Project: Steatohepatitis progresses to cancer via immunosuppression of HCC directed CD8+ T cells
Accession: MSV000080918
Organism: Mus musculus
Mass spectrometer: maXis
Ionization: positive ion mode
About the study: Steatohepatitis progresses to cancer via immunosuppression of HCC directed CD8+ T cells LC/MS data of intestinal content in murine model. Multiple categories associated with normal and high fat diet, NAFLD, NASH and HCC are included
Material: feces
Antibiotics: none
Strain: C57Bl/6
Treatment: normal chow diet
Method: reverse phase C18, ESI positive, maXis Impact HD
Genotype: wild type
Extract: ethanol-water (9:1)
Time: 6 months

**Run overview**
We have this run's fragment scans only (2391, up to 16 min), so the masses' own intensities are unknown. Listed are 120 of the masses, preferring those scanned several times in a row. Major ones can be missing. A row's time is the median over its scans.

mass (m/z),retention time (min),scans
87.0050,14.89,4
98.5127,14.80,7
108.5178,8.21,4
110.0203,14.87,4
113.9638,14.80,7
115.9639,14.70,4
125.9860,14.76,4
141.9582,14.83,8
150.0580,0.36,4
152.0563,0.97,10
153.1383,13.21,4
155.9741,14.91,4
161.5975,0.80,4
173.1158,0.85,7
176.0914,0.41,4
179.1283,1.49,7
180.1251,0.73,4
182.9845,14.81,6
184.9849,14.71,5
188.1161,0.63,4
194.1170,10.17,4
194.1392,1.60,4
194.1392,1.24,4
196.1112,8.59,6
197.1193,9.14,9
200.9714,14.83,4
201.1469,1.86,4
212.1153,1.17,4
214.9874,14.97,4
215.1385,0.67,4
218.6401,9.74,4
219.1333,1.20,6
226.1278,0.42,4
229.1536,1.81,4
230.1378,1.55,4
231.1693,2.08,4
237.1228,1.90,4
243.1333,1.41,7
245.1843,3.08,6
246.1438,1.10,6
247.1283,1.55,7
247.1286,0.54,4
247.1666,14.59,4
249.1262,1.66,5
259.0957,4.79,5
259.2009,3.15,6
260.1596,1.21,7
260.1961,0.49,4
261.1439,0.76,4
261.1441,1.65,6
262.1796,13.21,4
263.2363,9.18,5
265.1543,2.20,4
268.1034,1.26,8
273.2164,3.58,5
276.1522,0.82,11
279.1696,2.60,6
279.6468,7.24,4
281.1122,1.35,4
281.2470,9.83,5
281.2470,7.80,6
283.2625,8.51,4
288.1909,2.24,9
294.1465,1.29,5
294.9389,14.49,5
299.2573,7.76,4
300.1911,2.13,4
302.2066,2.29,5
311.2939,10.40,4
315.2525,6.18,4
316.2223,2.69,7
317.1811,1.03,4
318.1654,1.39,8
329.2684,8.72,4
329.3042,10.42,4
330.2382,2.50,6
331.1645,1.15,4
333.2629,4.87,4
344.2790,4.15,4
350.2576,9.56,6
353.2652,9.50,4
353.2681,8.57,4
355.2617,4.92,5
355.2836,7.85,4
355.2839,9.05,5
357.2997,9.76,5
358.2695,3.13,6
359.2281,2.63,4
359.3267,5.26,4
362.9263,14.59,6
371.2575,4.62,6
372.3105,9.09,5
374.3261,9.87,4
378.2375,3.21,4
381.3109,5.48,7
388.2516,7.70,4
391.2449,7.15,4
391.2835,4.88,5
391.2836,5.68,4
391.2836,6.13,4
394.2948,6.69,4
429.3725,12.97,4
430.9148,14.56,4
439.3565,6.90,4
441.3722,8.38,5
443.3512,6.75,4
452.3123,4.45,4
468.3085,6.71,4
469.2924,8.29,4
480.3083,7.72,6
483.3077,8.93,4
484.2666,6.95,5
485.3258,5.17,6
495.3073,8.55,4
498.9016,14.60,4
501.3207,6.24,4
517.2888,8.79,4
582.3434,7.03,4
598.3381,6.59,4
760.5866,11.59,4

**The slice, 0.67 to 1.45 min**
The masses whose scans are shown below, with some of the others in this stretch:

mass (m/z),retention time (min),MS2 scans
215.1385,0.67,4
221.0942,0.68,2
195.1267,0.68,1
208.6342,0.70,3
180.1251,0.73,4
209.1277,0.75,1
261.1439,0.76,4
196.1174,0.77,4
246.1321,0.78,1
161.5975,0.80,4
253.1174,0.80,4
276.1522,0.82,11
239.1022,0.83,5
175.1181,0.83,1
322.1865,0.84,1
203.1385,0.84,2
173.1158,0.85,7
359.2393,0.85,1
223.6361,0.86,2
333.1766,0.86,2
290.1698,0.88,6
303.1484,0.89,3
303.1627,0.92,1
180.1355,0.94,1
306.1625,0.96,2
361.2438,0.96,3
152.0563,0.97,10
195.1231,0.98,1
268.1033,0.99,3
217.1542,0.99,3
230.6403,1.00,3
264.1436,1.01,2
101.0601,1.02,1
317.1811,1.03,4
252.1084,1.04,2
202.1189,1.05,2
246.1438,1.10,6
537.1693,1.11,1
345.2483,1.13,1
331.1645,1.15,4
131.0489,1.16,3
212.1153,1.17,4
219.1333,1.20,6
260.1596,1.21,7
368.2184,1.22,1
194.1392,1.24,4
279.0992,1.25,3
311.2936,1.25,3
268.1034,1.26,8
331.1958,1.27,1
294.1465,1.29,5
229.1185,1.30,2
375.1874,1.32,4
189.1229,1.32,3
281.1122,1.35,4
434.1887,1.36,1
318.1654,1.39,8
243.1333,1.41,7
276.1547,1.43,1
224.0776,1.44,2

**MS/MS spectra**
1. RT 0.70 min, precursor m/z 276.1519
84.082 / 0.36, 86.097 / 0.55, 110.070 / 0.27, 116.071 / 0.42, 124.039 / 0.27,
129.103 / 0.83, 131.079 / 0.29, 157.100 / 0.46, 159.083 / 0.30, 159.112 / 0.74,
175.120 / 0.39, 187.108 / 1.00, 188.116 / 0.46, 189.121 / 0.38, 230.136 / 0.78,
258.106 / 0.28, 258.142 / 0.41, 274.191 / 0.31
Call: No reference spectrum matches. Formula: undetermined. Neutral losses: H2O to 258.142. By mass alone: 157.100 C12H13+, 86.097 C5H12N+. Often a marker: 86.097 (leucine or isoleucine immonium); isomers are possible.

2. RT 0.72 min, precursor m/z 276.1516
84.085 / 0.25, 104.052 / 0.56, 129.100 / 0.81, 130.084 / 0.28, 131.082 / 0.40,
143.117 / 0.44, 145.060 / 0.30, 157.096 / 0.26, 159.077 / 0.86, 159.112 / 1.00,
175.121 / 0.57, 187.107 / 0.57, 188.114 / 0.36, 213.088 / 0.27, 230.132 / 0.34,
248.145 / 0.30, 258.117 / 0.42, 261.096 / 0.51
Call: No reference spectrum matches. Formula: undetermined.

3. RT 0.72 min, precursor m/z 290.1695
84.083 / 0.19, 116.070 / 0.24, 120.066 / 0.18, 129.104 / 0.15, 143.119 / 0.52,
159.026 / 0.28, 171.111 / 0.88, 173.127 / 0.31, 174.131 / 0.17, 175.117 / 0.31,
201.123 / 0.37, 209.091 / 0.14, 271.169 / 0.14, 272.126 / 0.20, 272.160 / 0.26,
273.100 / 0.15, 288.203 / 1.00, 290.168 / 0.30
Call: Best ion formula, uncertain: C12H24N3O5+. A better scan would help confirm this.

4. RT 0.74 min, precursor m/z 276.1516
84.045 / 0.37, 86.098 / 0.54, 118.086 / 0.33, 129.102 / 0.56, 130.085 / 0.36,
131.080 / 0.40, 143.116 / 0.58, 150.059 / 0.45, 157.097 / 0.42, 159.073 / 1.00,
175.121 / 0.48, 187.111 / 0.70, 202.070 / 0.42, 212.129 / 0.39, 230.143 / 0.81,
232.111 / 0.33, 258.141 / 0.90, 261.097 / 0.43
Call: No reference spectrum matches. Formula: undetermined. Neutral losses: H2O to 258.141. By mass alone: 118.086 C5H12NO2+.

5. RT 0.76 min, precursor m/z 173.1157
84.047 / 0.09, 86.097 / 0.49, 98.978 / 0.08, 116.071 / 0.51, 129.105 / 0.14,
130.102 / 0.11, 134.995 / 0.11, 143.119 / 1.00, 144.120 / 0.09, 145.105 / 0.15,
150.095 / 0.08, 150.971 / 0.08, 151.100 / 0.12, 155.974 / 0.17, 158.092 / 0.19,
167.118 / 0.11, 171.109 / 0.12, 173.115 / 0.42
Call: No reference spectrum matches. Formula: undetermined. By mass alone: 143.119 C7H15N2O+, 116.071 C5H10NO2+.

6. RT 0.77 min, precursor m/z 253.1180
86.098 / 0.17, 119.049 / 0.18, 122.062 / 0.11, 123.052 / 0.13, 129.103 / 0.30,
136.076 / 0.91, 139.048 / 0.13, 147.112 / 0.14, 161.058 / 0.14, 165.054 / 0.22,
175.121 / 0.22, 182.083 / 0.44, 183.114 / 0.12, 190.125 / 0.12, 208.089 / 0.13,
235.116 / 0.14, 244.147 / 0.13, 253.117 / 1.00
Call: C12H17N2O4+; most likely C12H16N2O4 as [M+H]+. No structure assigned. Confidence 0.81.
Annotated peaks:
  119.049 C8H7O+
  129.103 C6H13N2O+
  136.076 C8H10NO+
  165.054 C9H9O3+
  182.083 C12H10N2+•
  253.117 C12H17N2O4+ precursor
Structure candidates for C12H16N2O4 [M+H]+, most likely first:
  H-Beta-Ala-Tyr-OH, NCCC(=O)NC(Cc1ccc(O)cc1)C(=O)O 20%
  CC(N)C(=O)NC(Cc1ccc(O)cc1)C(=O)O 17%
  3-(4-hydroxyphenyl)-2-(3-hydroxypropanoylamino)propanamide, NC(=O)C(Cc1ccc(O)cc1)NC(=O)CCO 6%
  other 57%

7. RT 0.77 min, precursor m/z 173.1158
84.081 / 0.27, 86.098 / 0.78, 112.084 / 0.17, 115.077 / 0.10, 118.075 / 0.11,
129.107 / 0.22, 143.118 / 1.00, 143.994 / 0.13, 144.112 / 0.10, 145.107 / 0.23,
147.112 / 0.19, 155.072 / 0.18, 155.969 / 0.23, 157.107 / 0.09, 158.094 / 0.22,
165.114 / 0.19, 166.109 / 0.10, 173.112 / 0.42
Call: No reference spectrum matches. Formula: undetermined. By mass alone: 144.112 C6H14N3O+, 143.118 C7H15N2O+.

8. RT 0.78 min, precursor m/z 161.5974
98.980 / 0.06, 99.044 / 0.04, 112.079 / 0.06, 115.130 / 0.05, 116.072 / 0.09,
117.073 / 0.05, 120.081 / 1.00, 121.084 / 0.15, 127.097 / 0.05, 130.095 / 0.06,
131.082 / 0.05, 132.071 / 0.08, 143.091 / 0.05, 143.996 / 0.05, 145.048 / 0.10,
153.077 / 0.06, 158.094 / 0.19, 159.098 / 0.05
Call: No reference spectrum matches. Formula: undetermined.

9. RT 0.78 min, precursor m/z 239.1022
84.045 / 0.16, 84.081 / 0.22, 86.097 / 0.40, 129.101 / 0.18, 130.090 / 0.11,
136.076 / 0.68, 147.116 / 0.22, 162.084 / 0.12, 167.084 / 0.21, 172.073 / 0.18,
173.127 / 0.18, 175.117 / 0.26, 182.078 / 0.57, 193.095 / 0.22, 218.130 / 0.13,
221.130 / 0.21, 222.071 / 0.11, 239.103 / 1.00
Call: Tentatively Gly-Tyr, NCC(=O)NC(Cc1ccc(O)cc1)C(=O)O or a related isomer (C11H14N2O4, [M+H]+).

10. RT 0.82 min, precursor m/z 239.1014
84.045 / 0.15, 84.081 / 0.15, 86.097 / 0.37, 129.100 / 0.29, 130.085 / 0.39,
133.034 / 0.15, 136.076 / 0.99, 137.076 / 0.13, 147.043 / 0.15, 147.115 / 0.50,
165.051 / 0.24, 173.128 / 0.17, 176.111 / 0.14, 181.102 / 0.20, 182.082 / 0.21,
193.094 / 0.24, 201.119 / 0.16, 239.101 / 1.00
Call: Tentatively Gly-Tyr, NCC(=O)NC(Cc1ccc(O)cc1)C(=O)O or a related isomer (C11H14N2O4, [M+H]+).

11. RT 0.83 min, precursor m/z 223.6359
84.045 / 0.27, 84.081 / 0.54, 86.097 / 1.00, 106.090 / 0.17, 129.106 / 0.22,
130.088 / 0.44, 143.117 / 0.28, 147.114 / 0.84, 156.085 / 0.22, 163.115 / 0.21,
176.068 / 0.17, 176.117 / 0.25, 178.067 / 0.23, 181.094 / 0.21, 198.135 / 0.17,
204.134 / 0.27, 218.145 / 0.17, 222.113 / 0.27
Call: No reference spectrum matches. Formula: undetermined.

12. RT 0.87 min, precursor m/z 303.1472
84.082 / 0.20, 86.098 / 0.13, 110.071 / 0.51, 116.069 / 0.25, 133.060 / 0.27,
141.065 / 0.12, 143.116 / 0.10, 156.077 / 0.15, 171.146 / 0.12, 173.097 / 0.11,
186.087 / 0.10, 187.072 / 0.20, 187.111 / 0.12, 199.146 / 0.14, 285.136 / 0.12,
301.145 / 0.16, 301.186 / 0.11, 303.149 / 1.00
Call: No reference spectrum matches. Formula: undetermined. Neutral losses: H2O to 285.136. By mass alone: 141.065 C6H9N2O2+.

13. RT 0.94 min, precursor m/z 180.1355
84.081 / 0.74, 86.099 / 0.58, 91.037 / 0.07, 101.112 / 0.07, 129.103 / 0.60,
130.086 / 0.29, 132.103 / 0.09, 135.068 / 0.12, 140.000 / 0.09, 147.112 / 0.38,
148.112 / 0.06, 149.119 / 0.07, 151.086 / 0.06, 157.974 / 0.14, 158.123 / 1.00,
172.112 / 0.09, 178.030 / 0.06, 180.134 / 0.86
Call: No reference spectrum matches. Formula: undetermined. By mass alone: 147.112 C6H15N2O2+, 84.081 C5H10N+. Often a marker: 84.081 (lysine or pipecolate immonium); isomers are possible.

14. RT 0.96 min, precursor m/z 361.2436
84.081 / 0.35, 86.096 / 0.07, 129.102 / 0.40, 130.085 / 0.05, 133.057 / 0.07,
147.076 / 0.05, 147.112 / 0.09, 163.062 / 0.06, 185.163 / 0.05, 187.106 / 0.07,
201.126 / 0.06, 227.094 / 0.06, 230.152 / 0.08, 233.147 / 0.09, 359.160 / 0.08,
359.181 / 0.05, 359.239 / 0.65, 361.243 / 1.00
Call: Best ion formula, uncertain: C16H33N4O5+. Confidence 0.58.
Annotated peaks:
  84.081 C5H10N+
  86.096 C5H12N+
  129.102 C6H13N2O+
  130.085 C6H12NO2+
  147.076 C5H11N2O3+
  147.112 C6H15N2O2+
  361.243 C16H33N4O5+ precursor
Structure candidates for C16H32N4O5 [M+H]+, most likely first:
  Lys-Thr-Leu, CC(C)CC(NC(=O)C(NC(=O)C(N)CCCCN)C(C)O)C(=O)O 14%
  Lys-Thr-Ile, CCC(C)C(NC(=O)C(NC(=O)C(N)CCCCN)C(C)O)C(=O)O 11%
  Lys-Ile-Thr, CCC(C)C(NC(=O)C(N)CCCCN)C(=O)NC(C(=O)O)C(C)O 4%
  threonylisoleucyllysine, CCC(C)C(NC(=O)C(N)C(C)O)C(=O)NC(CCCCN)C(=O)O 4%
  other 67%

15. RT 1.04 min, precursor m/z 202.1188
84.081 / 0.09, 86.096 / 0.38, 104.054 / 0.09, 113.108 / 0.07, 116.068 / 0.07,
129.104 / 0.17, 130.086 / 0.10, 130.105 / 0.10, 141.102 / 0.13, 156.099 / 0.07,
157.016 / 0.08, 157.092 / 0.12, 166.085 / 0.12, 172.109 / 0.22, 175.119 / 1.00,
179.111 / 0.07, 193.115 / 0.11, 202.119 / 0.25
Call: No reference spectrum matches. Formula: undetermined. Neutral losses: CH2O to 172.109. By mass alone: 141.102 C7H13N2O+, 113.108 C6H13N2+, 86.096 C5H12N+, 84.081 C5H10N+. Often a marker: 86.096 (leucine or isoleucine immonium); isomers are possible.

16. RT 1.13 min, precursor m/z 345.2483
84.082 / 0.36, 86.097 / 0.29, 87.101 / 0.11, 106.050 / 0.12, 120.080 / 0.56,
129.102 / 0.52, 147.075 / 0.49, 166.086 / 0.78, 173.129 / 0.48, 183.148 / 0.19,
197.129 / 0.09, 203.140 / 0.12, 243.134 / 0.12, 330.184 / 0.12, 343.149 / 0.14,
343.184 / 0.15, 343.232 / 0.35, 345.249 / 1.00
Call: Possibly a dimer of the ion at 173.129. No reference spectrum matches. Candidate ion formulas, none certain: C16H33N4O4+ 0.16. By mass alone: 129.102 C6H13N2O+, 120.080 C8H10N+, 106.050 C3H8NO3+, 86.097 C5H12N+. Often a marker: 120.080 (phenylalanine immonium), 86.097 (leucine or isoleucine immonium); isomers are possible.

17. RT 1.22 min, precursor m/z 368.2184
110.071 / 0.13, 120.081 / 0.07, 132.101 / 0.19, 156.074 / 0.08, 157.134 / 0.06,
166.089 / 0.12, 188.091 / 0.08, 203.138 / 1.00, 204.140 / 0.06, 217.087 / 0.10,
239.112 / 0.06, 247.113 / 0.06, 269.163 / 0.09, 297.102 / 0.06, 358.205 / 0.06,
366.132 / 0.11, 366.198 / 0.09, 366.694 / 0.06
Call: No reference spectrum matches. Formula: undetermined. By mass alone: 120.081 C8H10N+, 110.071 C5H8N3+.

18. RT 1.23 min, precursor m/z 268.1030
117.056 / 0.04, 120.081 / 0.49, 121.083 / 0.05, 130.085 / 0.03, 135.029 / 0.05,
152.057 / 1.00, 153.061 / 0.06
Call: Tentatively 2'-Deoxyguanosine, N=c1nc(O)c2ncn(C3CC(O)C(CO)O3)c2[nH]1 (C10H13N5O4, [M+H]+). Confidence 0.57. Class: Purine nucleosides.
Annotated peaks:
  120.081 C8H10N+
  135.029 C5H3N4O+
  152.057 C5H6N5O+
Structure candidates for C10H13N5O4 [M+H]+, most likely first:
  2'-Deoxyguanosine, N=c1nc(O)c2ncn(C3CC(O)C(CO)O3)c2[nH]1 57%
  Nc1nc(=O)c2ncn(C3OC(CO)CC3O)c2[nH]1 4%
  other 39%

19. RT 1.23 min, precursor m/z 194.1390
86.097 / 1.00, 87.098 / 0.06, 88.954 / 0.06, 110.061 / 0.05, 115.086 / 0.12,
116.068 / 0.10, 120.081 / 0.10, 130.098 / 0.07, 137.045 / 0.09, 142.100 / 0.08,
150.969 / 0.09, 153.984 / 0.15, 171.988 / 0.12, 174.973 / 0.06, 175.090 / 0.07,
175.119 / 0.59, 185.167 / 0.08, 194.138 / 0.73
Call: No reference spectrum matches. Candidate ion formulas, none certain: C8H20NO4+ 0.16. By mass alone: 115.086 C5H11N2O+, 86.097 C5H12N+. Often a marker: 86.097 (leucine or isoleucine immonium); isomers are possible.

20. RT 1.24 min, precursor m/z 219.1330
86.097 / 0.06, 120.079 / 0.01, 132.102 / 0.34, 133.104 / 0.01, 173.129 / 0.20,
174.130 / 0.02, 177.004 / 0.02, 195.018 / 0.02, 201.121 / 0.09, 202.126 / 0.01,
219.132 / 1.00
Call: C9H19N2O4+; most likely C9H18N2O4 as [M+H]+. No structure assigned. Confidence 0.92. Class: Carboxylic acids and derivatives. A better scan would help confirm this.
Annotated peaks:
  86.097 C5H12N+
  132.102 C6H14NO2+
  173.129 C8H17N2O2+
  219.132 C9H19N2O4+ precursor
Structure candidates for C9H18N2O4 [M+H]+, most likely first:
  Serylleucine, CC(C)CC(NC(=O)C(N)CO)C(=O)O 31%
  Ser-Ile, CCC(C)C(NC(=O)C(N)CO)C(=O)O 8%
  other 61%

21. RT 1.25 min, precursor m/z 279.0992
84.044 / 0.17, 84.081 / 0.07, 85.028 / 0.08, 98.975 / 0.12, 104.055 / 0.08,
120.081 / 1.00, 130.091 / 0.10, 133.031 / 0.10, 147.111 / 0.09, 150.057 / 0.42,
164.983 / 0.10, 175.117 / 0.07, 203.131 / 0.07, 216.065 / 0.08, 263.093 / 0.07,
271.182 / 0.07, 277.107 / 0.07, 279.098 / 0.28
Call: [M+H]+ of C10H18N2O5S, probably gamma-Glutamylmethionine, CSCCC(NC(=O)CCC(N)C(=O)O)C(=O)O. Confidence 0.70. Class: Carboxylic acids and derivatives. A better scan would help confirm this.
Annotated peaks:
  84.044 C4H6NO+
  84.081 C5H10N+
  85.028 C4H5O2+
  98.975 H3O4S+
  120.081 C8H10N+
  133.031 C5H9O2S+ from *C(CCSC)C(=O)O
  150.057 C5H12NO2S+ from *NC(CCSC)C(=O)O
  279.098 C10H19N2O5S+ precursor
Structure candidates for C10H18N2O5S [M+H]+, most likely first:
  gamma-Glutamylmethionine, CSCCC(NC(=O)CCC(N)C(=O)O)C(=O)O 70%
  other 30%

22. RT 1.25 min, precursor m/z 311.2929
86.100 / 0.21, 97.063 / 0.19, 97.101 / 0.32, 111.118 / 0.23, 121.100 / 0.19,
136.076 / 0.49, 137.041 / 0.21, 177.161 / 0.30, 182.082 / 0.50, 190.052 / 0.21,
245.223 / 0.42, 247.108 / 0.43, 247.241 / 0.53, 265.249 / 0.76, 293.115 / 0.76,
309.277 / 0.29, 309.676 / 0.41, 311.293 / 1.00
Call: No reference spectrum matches. Formula: undetermined. By mass alone: 97.101 C7H13+.

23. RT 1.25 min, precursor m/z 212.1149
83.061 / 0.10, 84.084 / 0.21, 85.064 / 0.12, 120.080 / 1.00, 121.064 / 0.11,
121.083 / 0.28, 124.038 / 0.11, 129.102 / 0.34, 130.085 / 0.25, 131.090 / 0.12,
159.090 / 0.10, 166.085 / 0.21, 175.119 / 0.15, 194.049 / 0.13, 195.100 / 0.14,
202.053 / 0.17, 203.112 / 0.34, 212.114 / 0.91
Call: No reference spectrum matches. Formula: undetermined. By mass alone: 129.102 C6H13N2O+, 120.080 C8H10N+, 83.061 C4H7N2+. Often a marker: 120.080 (phenylalanine immonium); isomers are possible.

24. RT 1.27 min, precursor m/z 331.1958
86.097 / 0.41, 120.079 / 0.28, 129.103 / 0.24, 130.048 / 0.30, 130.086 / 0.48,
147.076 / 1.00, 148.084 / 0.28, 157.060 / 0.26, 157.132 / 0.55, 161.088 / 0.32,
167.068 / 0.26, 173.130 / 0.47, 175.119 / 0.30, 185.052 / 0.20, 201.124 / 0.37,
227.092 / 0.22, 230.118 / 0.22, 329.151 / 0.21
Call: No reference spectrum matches. Formula: undetermined. By mass alone: 157.060 C6H9N2O3+, 147.076 C5H11N2O3+, 129.103 C6H13N2O+, 86.097 C5H12N+. Often a marker: 86.097 (leucine or isoleucine immonium); isomers are possible.

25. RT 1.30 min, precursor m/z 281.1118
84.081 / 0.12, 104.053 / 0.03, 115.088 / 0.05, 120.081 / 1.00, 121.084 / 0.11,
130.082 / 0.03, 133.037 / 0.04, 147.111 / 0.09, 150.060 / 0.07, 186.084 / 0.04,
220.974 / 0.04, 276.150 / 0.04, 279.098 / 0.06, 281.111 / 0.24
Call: Best ion formula, uncertain: C13H17N2O5+. Confidence 0.60. Class: Carboxylic acids and derivatives.
Annotated peaks:
  84.081 C5H10N+
  120.081 C8H10N+
  281.111 C13H17N2O5+ precursor
Structure candidates for C13H16N2O5 [M+H]+, most likely first:
  H-phe-asp-oh, NC(Cc1ccccc1)C(=O)NC(CC(=O)O)C(=O)O 48%
  other 52%

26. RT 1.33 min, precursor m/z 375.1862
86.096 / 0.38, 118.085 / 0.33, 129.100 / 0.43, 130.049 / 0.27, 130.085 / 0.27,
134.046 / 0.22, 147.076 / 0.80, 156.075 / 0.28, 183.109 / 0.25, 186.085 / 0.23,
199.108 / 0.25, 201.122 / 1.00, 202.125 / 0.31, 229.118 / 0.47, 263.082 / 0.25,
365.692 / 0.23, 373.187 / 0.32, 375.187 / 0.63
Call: Best ion formula, uncertain: C15H27N4O7+. A better scan would help confirm this. Confidence 0.70.
Annotated peaks:
  86.096 C5H12N+
  130.049 C5H8NO3+
  147.076 C5H11N2O3+
  183.109 C4H15N4O4+
  199.108 C9H15N2O3+
  201.122 C9H17N2O3+
  229.118 C10H17N2O4+
  375.187 C15H27N4O7+ precursor

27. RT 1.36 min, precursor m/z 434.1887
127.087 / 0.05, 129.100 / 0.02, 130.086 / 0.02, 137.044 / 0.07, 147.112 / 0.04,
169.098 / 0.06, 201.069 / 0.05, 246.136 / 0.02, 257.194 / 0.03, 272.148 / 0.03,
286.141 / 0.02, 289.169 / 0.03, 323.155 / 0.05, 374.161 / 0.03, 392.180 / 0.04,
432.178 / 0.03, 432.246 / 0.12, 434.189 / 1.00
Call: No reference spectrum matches. Formula: undetermined. Neutral losses: C2H2O to 392.180. By mass alone: 147.112 C6H15N2O2+, 127.087 C6H11N2O+.

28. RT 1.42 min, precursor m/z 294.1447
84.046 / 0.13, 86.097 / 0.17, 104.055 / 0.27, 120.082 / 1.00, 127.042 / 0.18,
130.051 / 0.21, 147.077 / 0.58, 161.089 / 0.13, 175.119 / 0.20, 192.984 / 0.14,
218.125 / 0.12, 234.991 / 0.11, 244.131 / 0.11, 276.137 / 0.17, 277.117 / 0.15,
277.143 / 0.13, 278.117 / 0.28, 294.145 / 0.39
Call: Ion formula C14H20N3O4+; adduct and structure open. A better scan would help confirm this.

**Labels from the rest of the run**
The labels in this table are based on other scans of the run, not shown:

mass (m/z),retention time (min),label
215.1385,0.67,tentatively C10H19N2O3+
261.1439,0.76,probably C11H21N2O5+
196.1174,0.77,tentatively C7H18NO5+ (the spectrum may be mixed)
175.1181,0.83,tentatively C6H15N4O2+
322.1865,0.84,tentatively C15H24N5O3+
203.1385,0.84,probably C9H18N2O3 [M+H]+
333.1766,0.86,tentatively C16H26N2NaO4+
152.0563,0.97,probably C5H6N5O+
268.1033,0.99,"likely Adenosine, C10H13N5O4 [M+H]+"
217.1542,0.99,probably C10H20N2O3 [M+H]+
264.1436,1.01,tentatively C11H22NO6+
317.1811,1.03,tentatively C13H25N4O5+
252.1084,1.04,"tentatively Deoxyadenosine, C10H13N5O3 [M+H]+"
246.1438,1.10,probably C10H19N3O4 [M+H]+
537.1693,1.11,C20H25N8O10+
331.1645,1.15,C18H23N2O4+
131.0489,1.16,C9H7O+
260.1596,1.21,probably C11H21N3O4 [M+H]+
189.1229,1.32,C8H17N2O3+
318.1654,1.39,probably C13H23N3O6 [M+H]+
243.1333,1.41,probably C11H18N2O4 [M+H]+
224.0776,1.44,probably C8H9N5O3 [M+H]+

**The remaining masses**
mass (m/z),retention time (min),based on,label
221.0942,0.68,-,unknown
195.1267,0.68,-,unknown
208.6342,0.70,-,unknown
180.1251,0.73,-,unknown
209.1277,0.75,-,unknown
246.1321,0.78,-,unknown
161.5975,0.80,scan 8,unknown
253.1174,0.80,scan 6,probably C12H16N2O4 [M+H]+
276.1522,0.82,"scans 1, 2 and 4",unknown
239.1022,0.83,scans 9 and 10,"tentatively Gly-Tyr or an isomer, C11H14N2O4 [M+H]+"
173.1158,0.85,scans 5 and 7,unknown
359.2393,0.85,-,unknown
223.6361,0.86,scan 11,unknown
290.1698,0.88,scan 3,tentatively C12H24N3O5+
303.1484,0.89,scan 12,unknown
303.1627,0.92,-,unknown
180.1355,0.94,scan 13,unknown
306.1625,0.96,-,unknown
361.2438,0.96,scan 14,tentatively C16H33N4O5+
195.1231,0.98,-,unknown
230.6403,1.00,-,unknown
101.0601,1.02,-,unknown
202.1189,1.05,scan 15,unknown
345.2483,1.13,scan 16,unknown
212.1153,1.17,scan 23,unknown
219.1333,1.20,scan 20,probably C9H18N2O4 [M+H]+
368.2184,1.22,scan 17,unknown
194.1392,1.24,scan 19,unknown
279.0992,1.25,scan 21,"likely gamma-Glutamylmethionine, C10H18N2O5S [M+H]+"
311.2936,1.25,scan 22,unknown
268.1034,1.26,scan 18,"tentatively 2'-Deoxyguanosine, C10H13N5O4 [M+H]+"
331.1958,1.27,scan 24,unknown
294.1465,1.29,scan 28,probably C14H20N3O4+
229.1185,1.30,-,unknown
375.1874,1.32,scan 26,tentatively C15H27N4O7+
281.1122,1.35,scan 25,tentatively C13H17N2O5+
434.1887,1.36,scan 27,unknown
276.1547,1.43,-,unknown